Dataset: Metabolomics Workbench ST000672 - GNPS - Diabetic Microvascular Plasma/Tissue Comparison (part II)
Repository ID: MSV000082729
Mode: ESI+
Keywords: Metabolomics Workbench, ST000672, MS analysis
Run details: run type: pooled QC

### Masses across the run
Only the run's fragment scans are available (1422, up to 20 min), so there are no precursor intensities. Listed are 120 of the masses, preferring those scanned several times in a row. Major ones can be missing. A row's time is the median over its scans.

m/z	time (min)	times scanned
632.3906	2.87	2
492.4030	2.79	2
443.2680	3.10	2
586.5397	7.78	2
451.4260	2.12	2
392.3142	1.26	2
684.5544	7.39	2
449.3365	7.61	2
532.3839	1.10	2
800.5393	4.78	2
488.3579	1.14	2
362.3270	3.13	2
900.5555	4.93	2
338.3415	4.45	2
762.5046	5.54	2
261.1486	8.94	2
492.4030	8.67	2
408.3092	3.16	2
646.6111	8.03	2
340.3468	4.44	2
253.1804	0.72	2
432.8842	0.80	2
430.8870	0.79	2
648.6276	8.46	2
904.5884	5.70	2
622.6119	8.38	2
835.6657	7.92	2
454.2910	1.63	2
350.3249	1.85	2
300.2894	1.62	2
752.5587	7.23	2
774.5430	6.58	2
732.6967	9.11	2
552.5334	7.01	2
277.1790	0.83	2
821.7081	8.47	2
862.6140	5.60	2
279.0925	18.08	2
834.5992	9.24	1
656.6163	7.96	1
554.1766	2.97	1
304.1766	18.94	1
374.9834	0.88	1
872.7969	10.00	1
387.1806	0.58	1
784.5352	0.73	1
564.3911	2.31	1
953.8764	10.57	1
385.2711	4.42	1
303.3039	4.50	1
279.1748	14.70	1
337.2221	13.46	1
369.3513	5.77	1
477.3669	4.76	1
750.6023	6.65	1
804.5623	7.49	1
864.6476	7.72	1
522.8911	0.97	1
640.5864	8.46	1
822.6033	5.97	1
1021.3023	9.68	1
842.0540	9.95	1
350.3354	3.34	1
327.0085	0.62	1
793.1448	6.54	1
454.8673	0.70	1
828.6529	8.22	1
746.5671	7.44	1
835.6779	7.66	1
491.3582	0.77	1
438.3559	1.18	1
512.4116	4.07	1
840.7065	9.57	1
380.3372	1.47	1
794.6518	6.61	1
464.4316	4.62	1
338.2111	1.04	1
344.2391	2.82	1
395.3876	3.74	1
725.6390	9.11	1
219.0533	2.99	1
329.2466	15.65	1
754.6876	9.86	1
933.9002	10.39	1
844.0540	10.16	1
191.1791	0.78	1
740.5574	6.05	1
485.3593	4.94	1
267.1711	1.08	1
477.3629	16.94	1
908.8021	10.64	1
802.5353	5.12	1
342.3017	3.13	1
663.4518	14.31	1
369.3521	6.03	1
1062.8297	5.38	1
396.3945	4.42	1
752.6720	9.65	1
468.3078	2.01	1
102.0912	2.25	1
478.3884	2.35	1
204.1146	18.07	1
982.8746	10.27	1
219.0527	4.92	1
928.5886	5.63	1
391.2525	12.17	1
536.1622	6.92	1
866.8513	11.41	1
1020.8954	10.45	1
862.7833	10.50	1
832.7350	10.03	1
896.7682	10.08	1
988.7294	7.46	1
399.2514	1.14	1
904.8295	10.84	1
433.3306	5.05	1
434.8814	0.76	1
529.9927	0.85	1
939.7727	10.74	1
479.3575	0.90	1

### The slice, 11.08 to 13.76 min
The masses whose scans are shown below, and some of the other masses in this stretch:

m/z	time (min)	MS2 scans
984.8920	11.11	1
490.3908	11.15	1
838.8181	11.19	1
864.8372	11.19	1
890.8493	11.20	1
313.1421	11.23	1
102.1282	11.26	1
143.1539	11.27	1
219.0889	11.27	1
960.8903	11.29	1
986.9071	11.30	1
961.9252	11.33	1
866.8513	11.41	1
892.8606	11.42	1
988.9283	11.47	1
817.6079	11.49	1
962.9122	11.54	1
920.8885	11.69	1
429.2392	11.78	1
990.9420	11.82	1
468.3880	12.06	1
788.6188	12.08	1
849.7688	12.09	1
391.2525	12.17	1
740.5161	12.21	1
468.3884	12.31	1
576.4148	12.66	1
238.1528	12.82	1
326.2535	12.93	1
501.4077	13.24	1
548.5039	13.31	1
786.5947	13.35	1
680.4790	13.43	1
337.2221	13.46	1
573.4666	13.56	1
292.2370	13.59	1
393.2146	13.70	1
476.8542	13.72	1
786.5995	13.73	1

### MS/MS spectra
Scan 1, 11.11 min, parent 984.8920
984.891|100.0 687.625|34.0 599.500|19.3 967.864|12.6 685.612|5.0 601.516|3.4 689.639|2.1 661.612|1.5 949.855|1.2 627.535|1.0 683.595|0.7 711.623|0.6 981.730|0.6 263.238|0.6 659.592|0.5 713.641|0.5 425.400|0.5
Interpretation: [M+NH4]+ of TG 60:4, C63H114O6 (rule-based lipid annotation). Sum composition; the individual chains are not resolved.
Peak assignments: 599.500 C39H67O4+ | 601.516 C39H69O4+ | 661.612 C43H81O4+ | 685.612 C45H81O4+ | 687.625 C45H83O4+ | 967.864 C63H115O6+ loss of NH3 | 984.891 precursor

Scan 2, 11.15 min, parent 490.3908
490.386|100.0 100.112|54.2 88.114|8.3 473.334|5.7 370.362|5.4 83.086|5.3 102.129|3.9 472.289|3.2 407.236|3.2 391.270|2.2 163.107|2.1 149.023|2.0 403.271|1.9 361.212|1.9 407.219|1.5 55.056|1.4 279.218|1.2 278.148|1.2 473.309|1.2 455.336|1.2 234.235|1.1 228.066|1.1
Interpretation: Low-mass fragments fit 100.112 C6H14N+, 83.086 C6H11+. Ranked ion formulas (unconfirmed): C30H52NO4+ 0.17. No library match.

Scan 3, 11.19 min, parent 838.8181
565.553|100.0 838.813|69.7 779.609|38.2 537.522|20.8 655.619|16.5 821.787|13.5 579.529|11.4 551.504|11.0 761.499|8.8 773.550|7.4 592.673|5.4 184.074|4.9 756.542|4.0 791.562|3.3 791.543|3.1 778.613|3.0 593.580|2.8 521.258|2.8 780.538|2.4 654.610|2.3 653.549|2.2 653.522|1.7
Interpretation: Best ion formula, uncertain: C53H108NO5+.
Peak assignments: 537.522 C35H69O3+ | 565.553 C37H73O3+ | 592.673 C41H86N+

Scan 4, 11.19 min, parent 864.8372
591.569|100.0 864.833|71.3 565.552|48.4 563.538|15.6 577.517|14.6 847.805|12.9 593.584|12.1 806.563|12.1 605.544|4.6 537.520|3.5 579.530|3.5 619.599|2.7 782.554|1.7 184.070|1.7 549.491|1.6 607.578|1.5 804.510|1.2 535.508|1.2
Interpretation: Best ion formula, uncertain: C55H110NO5+.
Peak assignments: 563.538 C37H71O3+ | 565.552 C37H73O3+ | 591.569 C39H75O3+ | 593.584 C39H77O3+ | 864.833 precursor

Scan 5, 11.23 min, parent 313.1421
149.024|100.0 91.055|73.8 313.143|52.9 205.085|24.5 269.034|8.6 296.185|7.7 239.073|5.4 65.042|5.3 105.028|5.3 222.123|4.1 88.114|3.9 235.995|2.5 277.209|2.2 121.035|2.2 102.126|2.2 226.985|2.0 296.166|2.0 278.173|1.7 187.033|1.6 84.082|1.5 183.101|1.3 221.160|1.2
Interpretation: Ranked ion formulas (unconfirmed): C19H21O4+ 0.73. Under C19H21O4+: assigned product ions: 205.085 C12H13O3+, 149.024 C8H5O3+, 91.055 C7H7+. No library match.

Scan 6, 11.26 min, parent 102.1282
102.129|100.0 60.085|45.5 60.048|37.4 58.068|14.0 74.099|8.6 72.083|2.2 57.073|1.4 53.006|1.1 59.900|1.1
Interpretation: Best ion formula, uncertain: C6H16N+.

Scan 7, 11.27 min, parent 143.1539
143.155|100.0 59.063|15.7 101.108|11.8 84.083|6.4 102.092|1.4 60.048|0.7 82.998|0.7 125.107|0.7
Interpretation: Likely formula C8H18N2 ([M+H]+, ion C8H19N2+).

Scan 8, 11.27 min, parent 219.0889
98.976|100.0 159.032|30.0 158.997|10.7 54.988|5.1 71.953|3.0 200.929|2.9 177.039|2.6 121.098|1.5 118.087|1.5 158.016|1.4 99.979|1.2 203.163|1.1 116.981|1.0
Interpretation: Likely metal adduct ion. (p = 0.71)

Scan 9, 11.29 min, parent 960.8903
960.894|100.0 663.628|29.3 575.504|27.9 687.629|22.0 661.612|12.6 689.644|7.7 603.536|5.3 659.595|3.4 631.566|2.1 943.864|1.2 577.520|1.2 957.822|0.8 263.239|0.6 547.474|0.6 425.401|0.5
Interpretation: Level 3: TG 58:2 | C61H114O6 | [M+NH4]+.
Peak assignments: 575.504 C37H67O4+ | 577.520 C37H69O4+ | 603.536 C39H71O4+ | 631.566 C41H75O4+ | 659.595 C43H79O4+ | 661.612 C43H81O4+ | 663.628 C43H83O4+ | 687.629 C45H83O4+ | 689.644 C45H85O4+ | 943.864 C61H115O6+ loss of NH3 | 960.894 precursor

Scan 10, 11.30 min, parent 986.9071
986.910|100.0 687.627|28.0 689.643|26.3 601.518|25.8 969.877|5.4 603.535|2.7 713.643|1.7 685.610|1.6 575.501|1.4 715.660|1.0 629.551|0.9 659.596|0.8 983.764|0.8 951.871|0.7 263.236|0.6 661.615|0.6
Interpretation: [M+NH4]+ of TG 60:3, C63H116O6 (rule-based lipid annotation). Only the total of carbons and double bonds is known.
Peak assignments: 575.501 C37H67O4+ | 601.518 C39H69O4+ | 603.535 C39H71O4+ | 685.610 C45H81O4+ | 687.627 C45H83O4+ | 689.643 C45H85O4+ | 713.643 C47H85O4+ | 986.910 precursor

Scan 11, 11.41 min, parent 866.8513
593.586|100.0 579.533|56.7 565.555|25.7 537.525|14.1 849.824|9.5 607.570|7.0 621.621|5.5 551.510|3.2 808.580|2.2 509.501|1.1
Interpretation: Best ion formula, uncertain: C55H112NO5+.
Peak assignments: 537.525 C35H69O3+ | 565.555 C37H73O3+ | 593.586 C39H77O3+ | 621.621 C41H81O3+ | 849.824 C55H109O5+ loss of NH3

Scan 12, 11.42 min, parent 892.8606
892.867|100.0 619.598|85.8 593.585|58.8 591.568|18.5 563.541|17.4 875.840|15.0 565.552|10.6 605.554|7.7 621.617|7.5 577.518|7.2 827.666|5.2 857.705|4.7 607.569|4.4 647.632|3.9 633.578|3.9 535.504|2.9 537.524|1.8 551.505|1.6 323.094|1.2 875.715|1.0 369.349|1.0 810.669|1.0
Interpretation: The ion is C57H114NO5+. (p = 1.00). Likely class: Glycerolipids.
Peak assignments: 563.541 C37H71O3+ | 591.568 C39H75O3+ | 593.585 C39H77O3+ | 607.569 C39H75O4+ | 621.617 C41H81O3+ | 647.632 C43H83O3+ | 875.840 C57H111O5+ loss of NH3 | 892.867 precursor

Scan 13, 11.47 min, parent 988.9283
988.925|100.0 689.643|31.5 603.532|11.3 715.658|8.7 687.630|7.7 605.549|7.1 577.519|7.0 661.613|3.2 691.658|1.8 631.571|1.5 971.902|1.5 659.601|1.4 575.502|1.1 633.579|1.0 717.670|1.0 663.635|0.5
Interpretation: Lipid: TG 60:2 (C63H118O6, [M+NH4]+).
Peak assignments: 577.519 C37H69O4+ | 603.532 C39H71O4+ | 605.549 C39H73O4+ | 631.571 C41H75O4+ | 659.601 C43H79O4+ | 661.613 C43H81O4+ | 687.630 C45H83O4+ | 689.643 C45H85O4+ | 691.658 C45H87O4+ | 715.658 C47H87O4+ | 971.902 C63H119O6+ loss of NH3 | 988.925 precursor

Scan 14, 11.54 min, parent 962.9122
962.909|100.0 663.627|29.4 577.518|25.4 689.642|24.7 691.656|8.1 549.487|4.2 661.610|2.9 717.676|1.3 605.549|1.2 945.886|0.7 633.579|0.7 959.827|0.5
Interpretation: Level 3: TG 58:1 | C61H116O6 | [M+NH4]+.
Peak assignments: 549.487 C35H65O4+ | 577.518 C37H69O4+ | 605.549 C39H73O4+ | 661.610 C43H81O4+ | 663.627 C43H83O4+ | 689.642 C45H85O4+ | 691.656 C45H87O4+ | 717.676 C47H89O4+ | 962.909 precursor

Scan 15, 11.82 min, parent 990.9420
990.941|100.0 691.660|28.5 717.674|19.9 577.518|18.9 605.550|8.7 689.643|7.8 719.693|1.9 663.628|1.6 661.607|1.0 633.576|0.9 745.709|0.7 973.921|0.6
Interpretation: Lipid: TG 60:1 (C63H120O6, [M+NH4]+).
Peak assignments: 577.518 C37H69O4+ | 605.550 C39H73O4+ | 663.628 C43H83O4+ | 689.643 C45H85O4+ | 691.660 C45H87O4+ | 717.674 C47H89O4+ | 719.693 C47H91O4+ | 990.941 precursor

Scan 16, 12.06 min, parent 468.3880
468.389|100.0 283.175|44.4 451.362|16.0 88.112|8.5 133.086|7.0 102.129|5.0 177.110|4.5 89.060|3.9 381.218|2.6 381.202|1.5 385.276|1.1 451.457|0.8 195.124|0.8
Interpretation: [M+NH4]+ of C24H50O7; a weak lead is Hexaethylene glycol monododecyl ether, CCCCCCCCCCCCOCCOCCOCCOCCOCCOCCO or something close to it. (p = 0.51). Likely class: Organooxygen compounds.
Peak assignments: 283.175 C12H27O7+ | 451.362 C24H51O7+ loss of NH3 | 468.389 precursor
Structure candidates for C24H50O7 [M+NH4]+, most likely first: Hexaethylene glycol monododecyl ether, CCCCCCCCCCCCOCCOCCOCCOCCOCCOCCO, p=0.27 | CCCCCCCCCCC(C)OCCOCCOCCOCCOCCOCCO (in silico), p=0.04 | CCCCCCCC(CCCC)OCCOCCOCCOCCOCCOCCO, p=0.03 | not listed, p=0.66

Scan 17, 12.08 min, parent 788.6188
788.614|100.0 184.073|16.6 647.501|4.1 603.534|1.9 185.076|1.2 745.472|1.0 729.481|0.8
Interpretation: phosphatidylcholine; PC 36:1; C44H86NO8P; [M+H]+.
Peak assignments: 184.073 C5H15NO4P+ | 603.534 C39H71O4+ | 647.501 C36H72O7P+ | 788.614 precursor

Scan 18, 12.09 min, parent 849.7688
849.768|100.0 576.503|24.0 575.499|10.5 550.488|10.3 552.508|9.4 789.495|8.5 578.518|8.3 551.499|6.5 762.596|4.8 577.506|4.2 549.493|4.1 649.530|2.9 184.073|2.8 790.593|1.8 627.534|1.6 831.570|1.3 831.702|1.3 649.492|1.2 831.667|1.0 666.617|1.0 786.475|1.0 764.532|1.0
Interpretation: Best ion formula, uncertain: C53H102NO6+. The selected precursor is its M+1 isotope peak.

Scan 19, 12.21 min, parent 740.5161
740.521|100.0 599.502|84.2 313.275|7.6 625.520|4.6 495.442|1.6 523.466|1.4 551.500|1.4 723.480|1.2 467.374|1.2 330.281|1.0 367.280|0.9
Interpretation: The ion is C41H75NO8P+. (p = 1.00). Likely class: Glycerophospholipids.
Peak assignments: 313.275 C19H37O3+ | 599.502 C39H67O4+ | 740.521 precursor

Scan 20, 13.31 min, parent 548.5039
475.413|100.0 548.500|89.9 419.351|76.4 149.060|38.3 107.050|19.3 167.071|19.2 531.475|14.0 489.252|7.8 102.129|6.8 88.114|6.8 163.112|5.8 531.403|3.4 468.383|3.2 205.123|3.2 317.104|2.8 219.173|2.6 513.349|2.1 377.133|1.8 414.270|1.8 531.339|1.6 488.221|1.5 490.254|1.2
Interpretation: [M+NH4]+ of C35H62O3; probably Irganox 1076, CCCCCCCCCCCCCCCCCCOC(=O)CCc1cc(C(C)(C)C)c(O)c(C(C)(C)C)c1 or a near isomer. (p = 0.87). Likely class: Fatty Acyls.
Peak assignments: 107.050 C7H7O+ | 149.060 C9H9O2+ | 163.112 C11H15O+ | 167.071 C9H11O3+ | 419.351 C27H47O3+ | 475.413 C31H55O3+ loss of C4H11N | 531.475 C35H63O3+ loss of NH3 | 548.500 precursor
Structure candidates for C35H62O3 [M+NH4]+, most likely first: Irganox 1076, CCCCCCCCCCCCCCCCCCOC(=O)CCc1cc(C(C)(C)C)c(O)c(C(C)(C)C)c1, p=0.38 | octadecyl 3-(2,3-ditert-butyl-4-hydroxyphenyl)propanoate, CCCCCCCCCCCCCCCCCCOC(=O)CCc1ccc(O)c(C(C)(C)C)c1C(C)(C)C, p=0.03 | not listed, p=0.59

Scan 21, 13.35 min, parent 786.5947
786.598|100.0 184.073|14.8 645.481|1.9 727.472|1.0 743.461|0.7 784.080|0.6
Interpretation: Level 3: PC 36:2 | C44H84NO8P | [M+H]+.
Peak assignments: 184.073 C5H15NO4P+ | 786.598 precursor

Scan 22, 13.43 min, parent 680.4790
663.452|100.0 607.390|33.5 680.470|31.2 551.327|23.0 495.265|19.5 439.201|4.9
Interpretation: [M+NH4]+ of C42H63O4P; probably Tris(2,4-di-tert-butylphenyl)phosphate, CC(C)(C)c1ccc(OP(=O)(Oc2ccc(C(C)(C)C)cc2C(C)(C)C)Oc2ccc(C(C)(C)C)cc2C(C)(C)C)c(C(C)(C)C)c1 or a near isomer. (p = 0.78). Likely class: Organic phosphoric acids and derivatives.
Peak assignments: 439.201 C26H32O4P+ | 495.265 C30H40O4P+ | 551.327 C34H48O4P+ | 607.390 C38H56O4P+ loss of C4H11N | 663.452 C42H64O4P+ loss of NH3
Structure candidates for C42H63O4P [M+NH4]+, most likely first: Tris(2,4-di-tert-butylphenyl)phosphate, CC(C)(C)c1ccc(OP(=O)(Oc2ccc(C(C)(C)C)cc2C(C)(C)C)Oc2ccc(C(C)(C)C)cc2C(C)(C)C)c(C(C)(C)C)c1, p=0.36 | tris(3,5-ditert-butylphenyl) phosphate, CC(C)(C)c1cc(OP(=O)(Oc2cc(C(C)(C)C)cc(C(C)(C)C)c2)Oc2cc(C(C)(C)C)cc(C(C)(C)C)c2)cc(C(C)(C)C)c1, p=0.04 | not listed, p=0.60

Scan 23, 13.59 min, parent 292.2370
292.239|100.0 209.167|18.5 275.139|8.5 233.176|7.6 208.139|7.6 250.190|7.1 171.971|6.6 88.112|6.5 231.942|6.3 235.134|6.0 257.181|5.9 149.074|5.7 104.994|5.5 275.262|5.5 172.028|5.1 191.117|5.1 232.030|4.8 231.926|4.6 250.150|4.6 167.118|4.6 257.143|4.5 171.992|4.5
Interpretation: Mass differences fit C3H6 to 250.190. Low-mass fragments fit 88.112 C5H14N+. No formula scored well. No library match.

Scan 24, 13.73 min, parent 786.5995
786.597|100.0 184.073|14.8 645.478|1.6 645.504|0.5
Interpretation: The ion is C44H85NO8P+. (p = 0.99).
Peak assignments: 184.073 C5H15NO4P+ | 786.597 precursor

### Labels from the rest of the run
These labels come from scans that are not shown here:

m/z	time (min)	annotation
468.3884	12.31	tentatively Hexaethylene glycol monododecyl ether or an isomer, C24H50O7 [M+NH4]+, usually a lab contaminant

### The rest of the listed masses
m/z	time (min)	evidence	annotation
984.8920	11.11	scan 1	TG 60:4, C63H114O6 [M+NH4]+
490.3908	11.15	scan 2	unknown
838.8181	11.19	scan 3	tentatively C53H108NO5+
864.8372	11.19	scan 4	tentatively C55H110NO5+
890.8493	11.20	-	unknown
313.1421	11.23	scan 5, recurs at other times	unknown (perhaps background, or a peak's tail)
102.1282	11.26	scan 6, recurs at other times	tentatively C6H16N+ (perhaps background, or a peak's tail)
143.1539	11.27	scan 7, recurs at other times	probably C8H18N2 [M+H]+ (perhaps background, or a peak's tail)
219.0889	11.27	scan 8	probably a metal adduct ion
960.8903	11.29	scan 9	TG 58:2, C61H114O6 [M+NH4]+
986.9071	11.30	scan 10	TG 60:3, C63H116O6 [M+NH4]+
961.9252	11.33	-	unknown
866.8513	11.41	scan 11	tentatively C55H112NO5+
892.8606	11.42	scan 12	C57H114NO5+
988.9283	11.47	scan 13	TG 60:2, C63H118O6 [M+NH4]+
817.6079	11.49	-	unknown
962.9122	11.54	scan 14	TG 58:1, C61H116O6 [M+NH4]+
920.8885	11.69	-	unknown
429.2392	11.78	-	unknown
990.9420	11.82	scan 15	TG 60:1, C63H120O6 [M+NH4]+
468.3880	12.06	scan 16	tentatively Hexaethylene glycol monododecyl ether or an isomer, C24H50O7 [M+NH4]+, usually a lab contaminant
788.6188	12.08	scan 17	PC 36:1, C44H86NO8P [M+H]+
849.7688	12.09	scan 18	perhaps an isotope peak of C53H102NO6+
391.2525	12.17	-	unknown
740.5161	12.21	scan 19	C41H75NO8P+
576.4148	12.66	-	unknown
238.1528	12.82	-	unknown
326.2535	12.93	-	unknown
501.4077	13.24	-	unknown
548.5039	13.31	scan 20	likely Irganox 1076 or an isomer, C35H62O3 [M+NH4]+, usually a lab contaminant
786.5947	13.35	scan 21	PC 36:2, C44H84NO8P [M+H]+
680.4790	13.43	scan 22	likely Tris(2,4-di-tert-butylphenyl)phosphate or an isomer, C42H63O4P [M+NH4]+, usually a lab contaminant
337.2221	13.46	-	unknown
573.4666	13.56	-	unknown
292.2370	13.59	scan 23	unknown
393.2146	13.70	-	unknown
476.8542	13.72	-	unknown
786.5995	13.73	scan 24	C44H85NO8P+